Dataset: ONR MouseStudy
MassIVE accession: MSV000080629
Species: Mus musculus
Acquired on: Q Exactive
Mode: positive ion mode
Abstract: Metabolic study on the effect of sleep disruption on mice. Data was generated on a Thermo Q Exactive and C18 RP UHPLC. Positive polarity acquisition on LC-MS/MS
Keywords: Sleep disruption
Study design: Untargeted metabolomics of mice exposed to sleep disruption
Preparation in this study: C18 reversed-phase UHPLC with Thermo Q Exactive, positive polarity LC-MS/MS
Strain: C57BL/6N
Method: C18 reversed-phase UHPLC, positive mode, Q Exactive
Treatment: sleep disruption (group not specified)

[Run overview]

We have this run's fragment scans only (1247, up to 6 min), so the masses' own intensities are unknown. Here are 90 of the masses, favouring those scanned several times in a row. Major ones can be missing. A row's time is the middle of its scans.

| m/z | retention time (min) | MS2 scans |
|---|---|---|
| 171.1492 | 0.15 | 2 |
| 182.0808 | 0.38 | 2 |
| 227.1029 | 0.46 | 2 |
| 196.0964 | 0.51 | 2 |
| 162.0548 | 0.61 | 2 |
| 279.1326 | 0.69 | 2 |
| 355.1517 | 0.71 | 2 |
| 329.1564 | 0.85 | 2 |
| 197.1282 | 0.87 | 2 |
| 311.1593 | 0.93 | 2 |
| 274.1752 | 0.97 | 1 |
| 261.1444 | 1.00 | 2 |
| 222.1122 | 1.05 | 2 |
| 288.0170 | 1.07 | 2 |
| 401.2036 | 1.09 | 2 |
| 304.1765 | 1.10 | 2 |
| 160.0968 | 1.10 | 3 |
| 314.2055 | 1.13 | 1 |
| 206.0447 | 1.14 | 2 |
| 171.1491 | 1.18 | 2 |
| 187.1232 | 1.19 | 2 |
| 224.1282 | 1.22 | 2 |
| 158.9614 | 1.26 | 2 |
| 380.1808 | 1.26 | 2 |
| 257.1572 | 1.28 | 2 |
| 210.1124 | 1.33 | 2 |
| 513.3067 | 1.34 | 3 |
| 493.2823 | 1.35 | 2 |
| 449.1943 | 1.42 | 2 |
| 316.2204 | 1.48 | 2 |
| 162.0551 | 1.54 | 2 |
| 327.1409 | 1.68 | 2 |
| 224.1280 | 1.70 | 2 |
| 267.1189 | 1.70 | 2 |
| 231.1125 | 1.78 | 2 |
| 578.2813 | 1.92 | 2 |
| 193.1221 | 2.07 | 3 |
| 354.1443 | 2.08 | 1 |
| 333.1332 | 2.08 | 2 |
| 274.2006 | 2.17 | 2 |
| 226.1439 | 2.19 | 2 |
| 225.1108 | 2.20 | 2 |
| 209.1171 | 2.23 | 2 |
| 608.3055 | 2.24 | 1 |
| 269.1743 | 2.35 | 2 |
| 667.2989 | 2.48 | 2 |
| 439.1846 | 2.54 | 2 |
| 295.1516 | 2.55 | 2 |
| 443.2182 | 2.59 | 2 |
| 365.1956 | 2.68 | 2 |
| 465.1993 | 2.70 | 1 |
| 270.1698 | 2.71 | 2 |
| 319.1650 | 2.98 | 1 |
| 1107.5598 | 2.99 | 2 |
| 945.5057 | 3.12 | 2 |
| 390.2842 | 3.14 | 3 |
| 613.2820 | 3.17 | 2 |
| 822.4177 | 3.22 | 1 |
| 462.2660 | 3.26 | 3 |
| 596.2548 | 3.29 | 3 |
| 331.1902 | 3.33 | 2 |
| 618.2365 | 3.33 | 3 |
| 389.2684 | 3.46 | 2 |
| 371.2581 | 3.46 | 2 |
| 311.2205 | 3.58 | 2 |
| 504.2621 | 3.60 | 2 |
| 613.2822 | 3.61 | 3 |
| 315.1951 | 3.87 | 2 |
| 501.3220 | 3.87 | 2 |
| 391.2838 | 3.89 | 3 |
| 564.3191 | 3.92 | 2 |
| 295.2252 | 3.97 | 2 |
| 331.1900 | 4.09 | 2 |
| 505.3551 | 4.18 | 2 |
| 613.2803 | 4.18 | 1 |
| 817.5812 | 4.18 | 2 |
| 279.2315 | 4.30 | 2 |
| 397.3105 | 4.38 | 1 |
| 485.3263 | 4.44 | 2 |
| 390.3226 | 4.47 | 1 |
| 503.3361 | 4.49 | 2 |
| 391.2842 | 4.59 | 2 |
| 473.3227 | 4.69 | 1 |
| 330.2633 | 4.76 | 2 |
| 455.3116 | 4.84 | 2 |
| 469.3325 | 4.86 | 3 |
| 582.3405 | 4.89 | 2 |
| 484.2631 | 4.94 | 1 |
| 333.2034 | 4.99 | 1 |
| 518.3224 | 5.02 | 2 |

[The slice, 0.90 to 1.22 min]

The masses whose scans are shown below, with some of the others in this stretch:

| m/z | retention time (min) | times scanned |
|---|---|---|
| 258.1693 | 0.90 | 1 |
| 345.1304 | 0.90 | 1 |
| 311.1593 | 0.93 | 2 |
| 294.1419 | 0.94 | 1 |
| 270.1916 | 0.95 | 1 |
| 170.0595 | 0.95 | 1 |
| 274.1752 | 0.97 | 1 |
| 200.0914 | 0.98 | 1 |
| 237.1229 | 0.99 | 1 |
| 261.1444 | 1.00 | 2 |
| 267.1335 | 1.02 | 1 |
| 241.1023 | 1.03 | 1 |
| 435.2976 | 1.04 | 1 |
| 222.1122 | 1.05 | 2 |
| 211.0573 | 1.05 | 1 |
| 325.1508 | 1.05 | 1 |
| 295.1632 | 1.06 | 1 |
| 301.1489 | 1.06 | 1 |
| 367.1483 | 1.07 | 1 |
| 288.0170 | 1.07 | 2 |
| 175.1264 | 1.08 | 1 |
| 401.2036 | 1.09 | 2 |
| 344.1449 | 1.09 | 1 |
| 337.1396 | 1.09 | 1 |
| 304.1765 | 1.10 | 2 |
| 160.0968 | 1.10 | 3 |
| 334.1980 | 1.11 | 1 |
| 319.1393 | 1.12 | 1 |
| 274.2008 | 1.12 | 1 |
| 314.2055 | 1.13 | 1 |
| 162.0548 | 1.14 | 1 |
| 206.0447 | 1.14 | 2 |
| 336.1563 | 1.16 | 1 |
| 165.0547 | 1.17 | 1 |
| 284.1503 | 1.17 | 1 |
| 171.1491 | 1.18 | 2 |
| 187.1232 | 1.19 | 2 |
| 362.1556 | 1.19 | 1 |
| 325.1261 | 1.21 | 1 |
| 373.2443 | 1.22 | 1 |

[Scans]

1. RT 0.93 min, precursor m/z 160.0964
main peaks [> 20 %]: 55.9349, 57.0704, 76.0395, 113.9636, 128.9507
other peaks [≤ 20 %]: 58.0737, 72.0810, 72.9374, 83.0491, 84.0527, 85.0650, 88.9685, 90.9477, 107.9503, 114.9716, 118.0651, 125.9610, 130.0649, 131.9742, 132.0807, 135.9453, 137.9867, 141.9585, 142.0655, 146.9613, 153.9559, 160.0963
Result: Ion formula C7H14NO3+; adduct and structure open. A better scan would help confirm this. Some main peaks are unassigned, so the spectrum may be mixed.

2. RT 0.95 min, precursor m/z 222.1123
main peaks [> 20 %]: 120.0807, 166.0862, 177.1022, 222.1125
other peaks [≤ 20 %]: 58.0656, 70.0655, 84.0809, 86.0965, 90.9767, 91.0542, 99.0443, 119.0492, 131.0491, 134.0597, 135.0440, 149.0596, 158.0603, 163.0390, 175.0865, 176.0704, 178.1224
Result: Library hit: CCC(=O)NC(Cc1ccccc1)C(=O)O; C12H15NO3; [M+H]+.
Annotated peaks:
  58.0656 C3H8N+
  70.0655 C4H8N+
  84.0809 C5H10N+
  86.0965 C5H12N+
  91.0542 C7H7+ benzyl/tropylium
  119.0492 C8H7O+
  120.0807 C8H10N+ phenylalanine immonium
  131.0491 C9H7O+
  134.0597 C8H8NO+
  135.0440 C8H7O2+
  149.0596 C9H9O2+
  158.0603 C10H8NO+
  163.0390 C9H7O3+
  166.0862 C9H12NO2+
  176.0704 C10H10NO2+
  178.1224 C11H16NO+
  222.1125 C12H16NO3+ (precursor)

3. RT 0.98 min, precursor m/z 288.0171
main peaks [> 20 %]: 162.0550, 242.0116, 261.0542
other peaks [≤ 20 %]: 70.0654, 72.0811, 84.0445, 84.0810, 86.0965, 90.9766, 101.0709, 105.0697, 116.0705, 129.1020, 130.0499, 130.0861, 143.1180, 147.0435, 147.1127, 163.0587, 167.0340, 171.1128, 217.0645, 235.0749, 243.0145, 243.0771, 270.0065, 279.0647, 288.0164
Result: C10H10NO7S+; most likely C10H9NO7S as [M+H]+. No structure assigned. Estimated probability 0.93.
Annotated peaks:
  84.0445 C4H6NO+
  162.0550 C9H8NO2+
  242.0116 C9H8NO5S+
  270.0065 C10H8NO6S+
  288.0164 C10H10NO7S+ (precursor)
Structure candidates for C10H9NO7S [M+H]+, most likely first:
  O=C(O)CC1C(=O)Nc2ccc(OS(=O)(=O)O)cc21 (in silico) (11%)
  other (89%)

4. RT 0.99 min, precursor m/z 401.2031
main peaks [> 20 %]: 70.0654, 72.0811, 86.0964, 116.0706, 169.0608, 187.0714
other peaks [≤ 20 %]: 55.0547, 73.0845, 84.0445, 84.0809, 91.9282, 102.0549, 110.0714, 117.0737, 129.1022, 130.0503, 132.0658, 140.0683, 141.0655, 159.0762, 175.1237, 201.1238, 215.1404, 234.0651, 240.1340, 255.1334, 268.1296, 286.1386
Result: C17H29N4O7+; most likely C17H28N4O7 as [M+H]+. No structure assigned. Estimated probability 0.94.
Annotated peaks:
  70.0654 C4H8N+
  72.0811 C4H10N+
  84.0445 C4H6NO+
  84.0809 C5H10N+
  86.0964 C5H12N+
  110.0714 C5H8N3+
  116.0706 C5H10NO2+
  129.1022 C6H13N2O+
  169.0608 C7H9N2O3+
  187.0714 C7H11N2O4+
  240.1340 C11H18N3O3+
  268.1296 C12H18N3O4+
  286.1386 C12H20N3O5+
Structure candidates for C17H28N4O7 [M+H]+, most likely first:
  CC(C)C(NC(=O)CNC(=O)C(N)CCC(=O)O)C(=O)N1CCCC1C(=O)O (in silico) (16%)
  other (84%)

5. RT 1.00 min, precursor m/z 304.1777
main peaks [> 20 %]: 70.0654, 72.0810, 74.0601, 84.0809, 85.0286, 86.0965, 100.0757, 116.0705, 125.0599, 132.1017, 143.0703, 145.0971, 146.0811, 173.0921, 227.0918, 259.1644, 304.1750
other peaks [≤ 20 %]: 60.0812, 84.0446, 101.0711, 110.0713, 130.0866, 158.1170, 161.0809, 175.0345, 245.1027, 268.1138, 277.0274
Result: Tentative composition C14H26NO6+. Estimated probability 0.75.
Annotated peaks:
  60.0812 C3H10N+
  70.0654 C4H8N+
  72.0810 C4H10N+
  74.0601 C3H8NO+
  84.0446 C4H6NO+
  84.0809 C5H10N+
  85.0286 C4H5O2+
  86.0965 C5H12N+
  100.0757 C5H10NO+
  116.0705 C5H10NO2+
  125.0599 C7H9O2+
  130.0866 C6H12NO2+
  132.1017 C6H14NO2+
  143.0703 C7H11O3+
  146.0811 C6H12NO3+
  158.1170 C8H16NO2+
  161.0809 C7H13O4+
  227.0918 C11H15O5+
  245.1027 C11H17O6+
  304.1750 C14H26NO6+ (precursor)

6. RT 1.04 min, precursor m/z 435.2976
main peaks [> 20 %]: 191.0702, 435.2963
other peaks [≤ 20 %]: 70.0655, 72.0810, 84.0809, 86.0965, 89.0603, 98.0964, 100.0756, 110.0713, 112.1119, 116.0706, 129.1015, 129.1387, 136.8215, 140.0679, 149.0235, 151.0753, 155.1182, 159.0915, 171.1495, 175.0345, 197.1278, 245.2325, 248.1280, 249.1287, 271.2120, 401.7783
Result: Tentative composition C23H39N4O4+. A better scan would help confirm this. Estimated probability 0.69.
Annotated peaks:
  70.0655 C4H8N+
  72.0810 C4H10N+
  84.0809 C5H10N+
  86.0965 C5H12N+
  98.0964 C6H12N+
  100.0756 C5H10NO+
  110.0713 C5H8N3+
  112.1119 C7H14N+
  116.0706 C5H10NO2+
  129.1387 C7H17N2+
  149.0235 C8H5O3+
  155.1182 C8H15N2O+
  159.0915 C10H11N2+
  171.1495 C9H19N2O+
  191.0702 C11H11O3+
  197.1278 C10H17N2O2+
  248.1280 C14H18NO3+
  271.2120 C13H27N4O2+
  435.2963 C23H39N4O4+ (precursor)

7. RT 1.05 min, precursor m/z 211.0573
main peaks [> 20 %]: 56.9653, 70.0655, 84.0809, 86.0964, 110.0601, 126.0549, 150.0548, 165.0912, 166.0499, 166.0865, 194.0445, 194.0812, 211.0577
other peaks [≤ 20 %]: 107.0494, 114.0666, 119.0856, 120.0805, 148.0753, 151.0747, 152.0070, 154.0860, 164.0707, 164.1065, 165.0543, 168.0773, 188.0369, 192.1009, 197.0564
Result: Unassigned.

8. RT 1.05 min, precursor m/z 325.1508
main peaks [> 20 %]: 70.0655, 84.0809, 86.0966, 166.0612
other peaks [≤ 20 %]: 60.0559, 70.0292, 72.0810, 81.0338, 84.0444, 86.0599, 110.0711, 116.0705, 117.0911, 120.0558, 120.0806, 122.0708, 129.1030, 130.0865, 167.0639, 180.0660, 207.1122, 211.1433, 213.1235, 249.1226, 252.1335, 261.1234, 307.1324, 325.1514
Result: Tentative composition C14H21N4O5+. Estimated probability 0.66.
Annotated peaks:
  70.0655 C4H8N+
  72.0810 C4H10N+
  84.0444 C4H6NO+
  84.0809 C5H10N+
  86.0966 C5H12N+
  110.0711 C5H8N3+
  116.0705 C5H10NO2+
  117.0911 C6H13O2+
  120.0558 C6H6N3+
  120.0806 C8H10N+
  130.0865 C6H12NO2+
  166.0612 C7H8N3O2+
  211.1433 C11H19N2O2+
  213.1235 C10H17N2O3+
  249.1226 C13H17N2O3+
  325.1514 C14H21N4O5+ (precursor)

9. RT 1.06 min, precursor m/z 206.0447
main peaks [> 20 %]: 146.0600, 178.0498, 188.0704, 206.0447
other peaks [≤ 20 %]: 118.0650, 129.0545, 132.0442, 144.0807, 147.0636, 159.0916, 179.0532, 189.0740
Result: [M+H]+ of C10H7NO4, probably xanthurenic acid, O=C(O)c1cc(O)c2cccc(O)c2n1. Estimated probability 0.75.
Annotated peaks:
  178.0498 C9H8NO3+
  206.0447 C10H8NO4+ (precursor)
Structure candidates for C10H7NO4 [M+H]+, most likely first:
  xanthurenic acid, O=C(O)c1cc(O)c2cccc(O)c2n1 (75%)
  other (25%)

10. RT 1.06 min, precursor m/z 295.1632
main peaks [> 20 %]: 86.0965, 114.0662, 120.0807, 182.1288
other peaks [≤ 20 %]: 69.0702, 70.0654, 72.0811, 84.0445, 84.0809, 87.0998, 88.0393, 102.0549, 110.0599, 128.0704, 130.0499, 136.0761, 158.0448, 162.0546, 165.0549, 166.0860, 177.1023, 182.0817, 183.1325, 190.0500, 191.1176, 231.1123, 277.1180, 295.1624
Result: C15H23N2O4+; most likely C15H22N2O4 as [M+H]+. No structure assigned. Estimated probability 0.95. Class: Carboxylic acids and derivatives.
Annotated peaks:
  69.0702 C5H9+
  70.0654 C4H8N+
  72.0811 C4H10N+
  84.0445 C4H6NO+
  84.0809 C5H10N+
  86.0965 C5H12N+
  120.0807 C8H10N+
  128.0704 C6H10NO2+
  136.0761 C8H10NO+
  162.0546 C9H8NO2+
  166.0860 C9H12NO2+
  182.0817 C9H12NO3+
  231.1123 C13H15N2O2+
  295.1624 C15H23N2O4+ (precursor)
Structure candidates for C15H22N2O4 [M+H]+, most likely first:
  Ile-Tyr, CCC(C)C(N)C(=O)NC(Cc1ccc(O)cc1)C(=O)O (7%)
  H-Leu-Tyr-OH, CC(C)CC(N)C(=O)NC(Cc1ccc(O)cc1)C(=O)O (5%)
  other (88%)

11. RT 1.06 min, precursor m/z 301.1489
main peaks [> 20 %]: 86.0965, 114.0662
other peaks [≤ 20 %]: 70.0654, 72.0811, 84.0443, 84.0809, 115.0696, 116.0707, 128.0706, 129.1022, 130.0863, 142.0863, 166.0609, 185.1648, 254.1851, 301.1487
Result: C12H21N4O5+; most likely C12H20N4O5 as [M+H]+. No structure assigned. Estimated probability 0.86.
Annotated peaks:
  70.0654 C4H8N+
  72.0811 C4H10N+
  84.0809 C5H10N+
  86.0965 C5H12N+
  114.0662 C4H8N3O+
  128.0706 C6H10NO2+
  129.1022 C6H13N2O+
  142.0863 C7H12NO2+
  185.1648 C10H21N2O+
  301.1487 C12H21N4O5+ (precursor)

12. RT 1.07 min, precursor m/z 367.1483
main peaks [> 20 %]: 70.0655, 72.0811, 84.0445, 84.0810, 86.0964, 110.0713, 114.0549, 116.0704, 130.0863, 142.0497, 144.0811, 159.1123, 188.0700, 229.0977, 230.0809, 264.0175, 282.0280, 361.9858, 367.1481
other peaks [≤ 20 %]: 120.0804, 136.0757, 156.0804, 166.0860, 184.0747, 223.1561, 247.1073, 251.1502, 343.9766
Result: Tentative composition C17H23N2O7+. Estimated probability 0.72.
Annotated peaks:
  70.0655 C4H8N+
  72.0811 C4H10N+
  84.0445 C4H6NO+
  84.0810 C5H10N+
  86.0964 C5H12N+
  114.0549 C5H8NO2+
  116.0704 C5H10NO2+
  120.0804 C8H10N+
  130.0863 C6H12NO2+
  136.0757 C8H10NO+
  142.0497 C6H8NO3+
  144.0811 C10H10N+
  156.0804 C11H10N+
  159.1123 C7H15N2O2+
  166.0860 C9H12NO2+
  184.0747 C12H10NO+
  188.0700 C11H10NO2+
  229.0977 C13H13N2O2+
  230.0809 C13H12NO3+
  247.1073 C13H15N2O3+
  367.1481 C17H23N2O7+ (precursor)

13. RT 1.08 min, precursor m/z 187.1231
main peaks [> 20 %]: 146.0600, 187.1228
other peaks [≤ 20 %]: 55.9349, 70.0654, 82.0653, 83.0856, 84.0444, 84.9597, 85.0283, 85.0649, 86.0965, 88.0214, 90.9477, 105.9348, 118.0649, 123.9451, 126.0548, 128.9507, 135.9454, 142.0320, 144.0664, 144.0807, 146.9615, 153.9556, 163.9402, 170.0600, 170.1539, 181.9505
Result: Tentative composition C12H15N2+. This spectrum alone may not be enough to confirm it.

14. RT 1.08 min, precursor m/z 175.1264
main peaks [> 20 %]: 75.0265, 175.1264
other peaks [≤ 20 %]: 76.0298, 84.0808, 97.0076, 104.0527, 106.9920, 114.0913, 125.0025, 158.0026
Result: C8H19N2S+; most likely C8H18N2S as [M+H]+. No structure assigned. Estimated probability 0.72.
Annotated peaks:
  75.0265 C3H7S+
  175.1264 C8H19N2S+ (precursor)
Structure candidates for C8H18N2S [M+H]+, most likely first:
  N-(2-methylsulfanylethyl)piperidin-4-amine, CSCCNC1CCNCC1 (39%)
  other (61%)

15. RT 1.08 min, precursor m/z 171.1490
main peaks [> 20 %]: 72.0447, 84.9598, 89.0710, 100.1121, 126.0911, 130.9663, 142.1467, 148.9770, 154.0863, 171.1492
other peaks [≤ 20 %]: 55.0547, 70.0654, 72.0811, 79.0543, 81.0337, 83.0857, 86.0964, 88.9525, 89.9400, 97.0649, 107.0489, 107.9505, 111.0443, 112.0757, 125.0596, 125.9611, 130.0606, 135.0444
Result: Ion formula C9H19N2O+; adduct and structure open. A better scan would help confirm this.

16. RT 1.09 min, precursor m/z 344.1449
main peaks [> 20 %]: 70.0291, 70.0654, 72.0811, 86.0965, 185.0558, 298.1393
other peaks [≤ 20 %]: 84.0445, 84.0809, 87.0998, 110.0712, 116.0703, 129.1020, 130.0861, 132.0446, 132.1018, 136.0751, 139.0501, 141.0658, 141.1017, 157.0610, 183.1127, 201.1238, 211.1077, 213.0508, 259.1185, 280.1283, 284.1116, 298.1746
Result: C14H22N3O7+; most likely C14H21N3O7 as [M+H]+. No structure assigned. A better scan would help confirm this. Estimated probability 0.80.
Annotated peaks:
  70.0291 C3H4NO+
  70.0654 C4H8N+
  72.0811 C4H10N+
  84.0445 C4H6NO+
  84.0809 C5H10N+
  86.0965 C5H12N+
  110.0712 C5H8N3+
  116.0703 C5H10NO2+
  132.1018 C6H14NO2+
  141.0658 C6H9N2O2+
  141.1017 C7H13N2O+
  157.0610 C6H9N2O3+
  183.1127 C9H15N2O2+
  185.0558 C7H9N2O4+
  201.1238 C9H17N2O3+
  211.1077 C10H15N2O3+
  213.0508 C8H9N2O5+
  259.1185 C12H19O6+
  298.1393 C13H20N3O5+

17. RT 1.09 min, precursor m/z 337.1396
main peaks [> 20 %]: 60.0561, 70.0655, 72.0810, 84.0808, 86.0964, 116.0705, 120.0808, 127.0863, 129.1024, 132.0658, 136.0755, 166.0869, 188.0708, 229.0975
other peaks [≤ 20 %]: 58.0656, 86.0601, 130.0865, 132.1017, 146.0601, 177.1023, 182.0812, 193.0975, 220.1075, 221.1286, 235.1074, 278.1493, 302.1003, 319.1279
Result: C16H21N2O6+; most likely C16H20N2O6 as [M+H]+. No structure assigned. A better scan would help confirm this. Estimated probability 0.85.
Annotated peaks:
  58.0656 C3H8N+
  70.0655 C4H8N+
  72.0810 C4H10N+
  84.0808 C5H10N+
  86.0601 C4H8NO+
  86.0964 C5H12N+
  116.0705 C5H10NO2+
  120.0808 C8H10N+
  127.0863 C6H11N2O+
  129.1024 C6H13N2O+
  130.0865 C6H12NO2+
  132.0658 C5H10NO3+
  132.1017 C6H14NO2+
  136.0755 C8H10NO+
  146.0601 C9H8NO+
  166.0869 C9H12NO2+
  177.1023 C10H13N2O+
  182.0812 C9H12NO3+
  188.0708 C11H10NO2+
  193.0975 C10H13N2O2+
  221.1286 C12H17N2O2+
  229.0975 C13H13N2O2+
  235.1074 C12H15N2O3+
  319.1279 C16H19N2O5+

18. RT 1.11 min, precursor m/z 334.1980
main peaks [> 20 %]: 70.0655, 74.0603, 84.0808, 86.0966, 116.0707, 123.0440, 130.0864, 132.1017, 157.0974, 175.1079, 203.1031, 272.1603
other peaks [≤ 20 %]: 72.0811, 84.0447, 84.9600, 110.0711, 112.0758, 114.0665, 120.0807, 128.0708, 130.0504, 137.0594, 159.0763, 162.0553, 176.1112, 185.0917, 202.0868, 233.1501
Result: [M+H]+ of C14H27N3O6; a weak lead is Thr-Thr-Leu, CC(C)CC(NC(=O)C(NC(=O)C(N)C(C)O)C(C)O)C(=O)O or something close to it. Estimated probability 0.51.
Annotated peaks:
  70.0655 C4H8N+
  72.0811 C4H10N+
  74.0603 C3H8NO+
  84.0447 C4H6NO+
  84.0808 C5H10N+
  86.0966 C5H12N+
  110.0711 C5H8N3+
  112.0758 C6H10NO+
  114.0665 C4H8N3O+
  116.0707 C5H10NO2+
  120.0807 C8H10N+
  123.0440 C7H7O2+
  128.0708 C6H10NO2+
  130.0504 C5H8NO3+
  130.0864 C6H12NO2+
  132.1017 C6H14NO2+
  137.0594 C8H9O2+
  157.0974 C7H13N2O2+
  159.0763 C6H11N2O3+
  162.0553 C9H8NO2+
  175.1079 C7H15N2O3+
  185.0917 C8H13N2O3+
  202.0868 C12H12NO2+
  203.1031 C8H15N2O4+
  233.1501 C10H21N2O4+
  272.1603 C12H22N3O4+
Structure candidates for C14H27N3O6 [M+H]+, most likely first:
  Thr-Thr-Leu, CC(C)CC(NC(=O)C(NC(=O)C(N)C(C)O)C(C)O)C(=O)O (15%)
  Thr-Thr-Ile, CCC(C)C(NC(=O)C(NC(=O)C(N)C(C)O)C(C)O)C(=O)O (11%)
  other (74%)

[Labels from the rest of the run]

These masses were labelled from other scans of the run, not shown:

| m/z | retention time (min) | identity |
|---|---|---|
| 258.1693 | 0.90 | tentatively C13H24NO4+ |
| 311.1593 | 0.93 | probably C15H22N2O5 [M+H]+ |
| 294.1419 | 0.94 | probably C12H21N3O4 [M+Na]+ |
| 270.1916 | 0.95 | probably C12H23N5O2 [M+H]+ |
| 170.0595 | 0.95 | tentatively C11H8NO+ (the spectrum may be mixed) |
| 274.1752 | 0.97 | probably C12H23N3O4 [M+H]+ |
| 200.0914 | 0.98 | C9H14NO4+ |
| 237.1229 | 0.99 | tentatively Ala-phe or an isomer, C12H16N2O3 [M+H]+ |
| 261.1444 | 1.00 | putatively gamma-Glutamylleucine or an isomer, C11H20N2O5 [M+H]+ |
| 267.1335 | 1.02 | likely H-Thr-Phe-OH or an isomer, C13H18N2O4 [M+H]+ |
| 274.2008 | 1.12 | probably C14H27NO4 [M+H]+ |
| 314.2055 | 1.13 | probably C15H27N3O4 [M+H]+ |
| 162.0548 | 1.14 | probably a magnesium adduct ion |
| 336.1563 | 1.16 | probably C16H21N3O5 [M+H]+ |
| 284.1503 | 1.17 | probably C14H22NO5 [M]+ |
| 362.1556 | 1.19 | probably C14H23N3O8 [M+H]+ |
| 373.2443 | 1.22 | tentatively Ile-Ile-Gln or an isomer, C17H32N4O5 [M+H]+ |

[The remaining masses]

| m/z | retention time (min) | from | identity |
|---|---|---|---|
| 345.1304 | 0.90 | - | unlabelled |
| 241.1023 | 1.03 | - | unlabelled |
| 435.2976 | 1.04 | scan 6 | tentatively C23H39N4O4+ |
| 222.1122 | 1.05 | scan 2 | putatively CCC(=O)NC(Cc1ccccc1)C(=O)O, C12H15NO3 [M+H]+ |
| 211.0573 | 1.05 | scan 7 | unlabelled |
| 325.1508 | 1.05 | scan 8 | tentatively C14H21N4O5+ |
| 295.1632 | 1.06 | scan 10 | probably C15H22N2O4 [M+H]+ |
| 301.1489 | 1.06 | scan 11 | probably C12H20N4O5 [M+H]+ |
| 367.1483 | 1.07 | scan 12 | tentatively C17H23N2O7+ |
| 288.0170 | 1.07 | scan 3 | probably C10H9NO7S [M+H]+ |
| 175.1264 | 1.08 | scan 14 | probably C8H18N2S [M+H]+ |
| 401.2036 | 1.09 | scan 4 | probably C17H28N4O7 [M+H]+ |
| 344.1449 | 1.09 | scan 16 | probably C14H21N3O7 [M+H]+ |
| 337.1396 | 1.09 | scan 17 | probably C16H20N2O6 [M+H]+ |
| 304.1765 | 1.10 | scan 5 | tentatively C14H26NO6+ |
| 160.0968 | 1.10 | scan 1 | probably C7H14NO3+ (the spectrum may be mixed) |
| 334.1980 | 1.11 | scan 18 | tentatively Thr-Thr-Leu or an isomer, C14H27N3O6 [M+H]+ |
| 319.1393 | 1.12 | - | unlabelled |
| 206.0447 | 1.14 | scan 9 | likely xanthurenic acid, C10H7NO4 [M+H]+ |
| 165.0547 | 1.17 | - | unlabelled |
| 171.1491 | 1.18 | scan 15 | probably C9H19N2O+ |
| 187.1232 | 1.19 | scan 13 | tentatively C12H15N2+ |
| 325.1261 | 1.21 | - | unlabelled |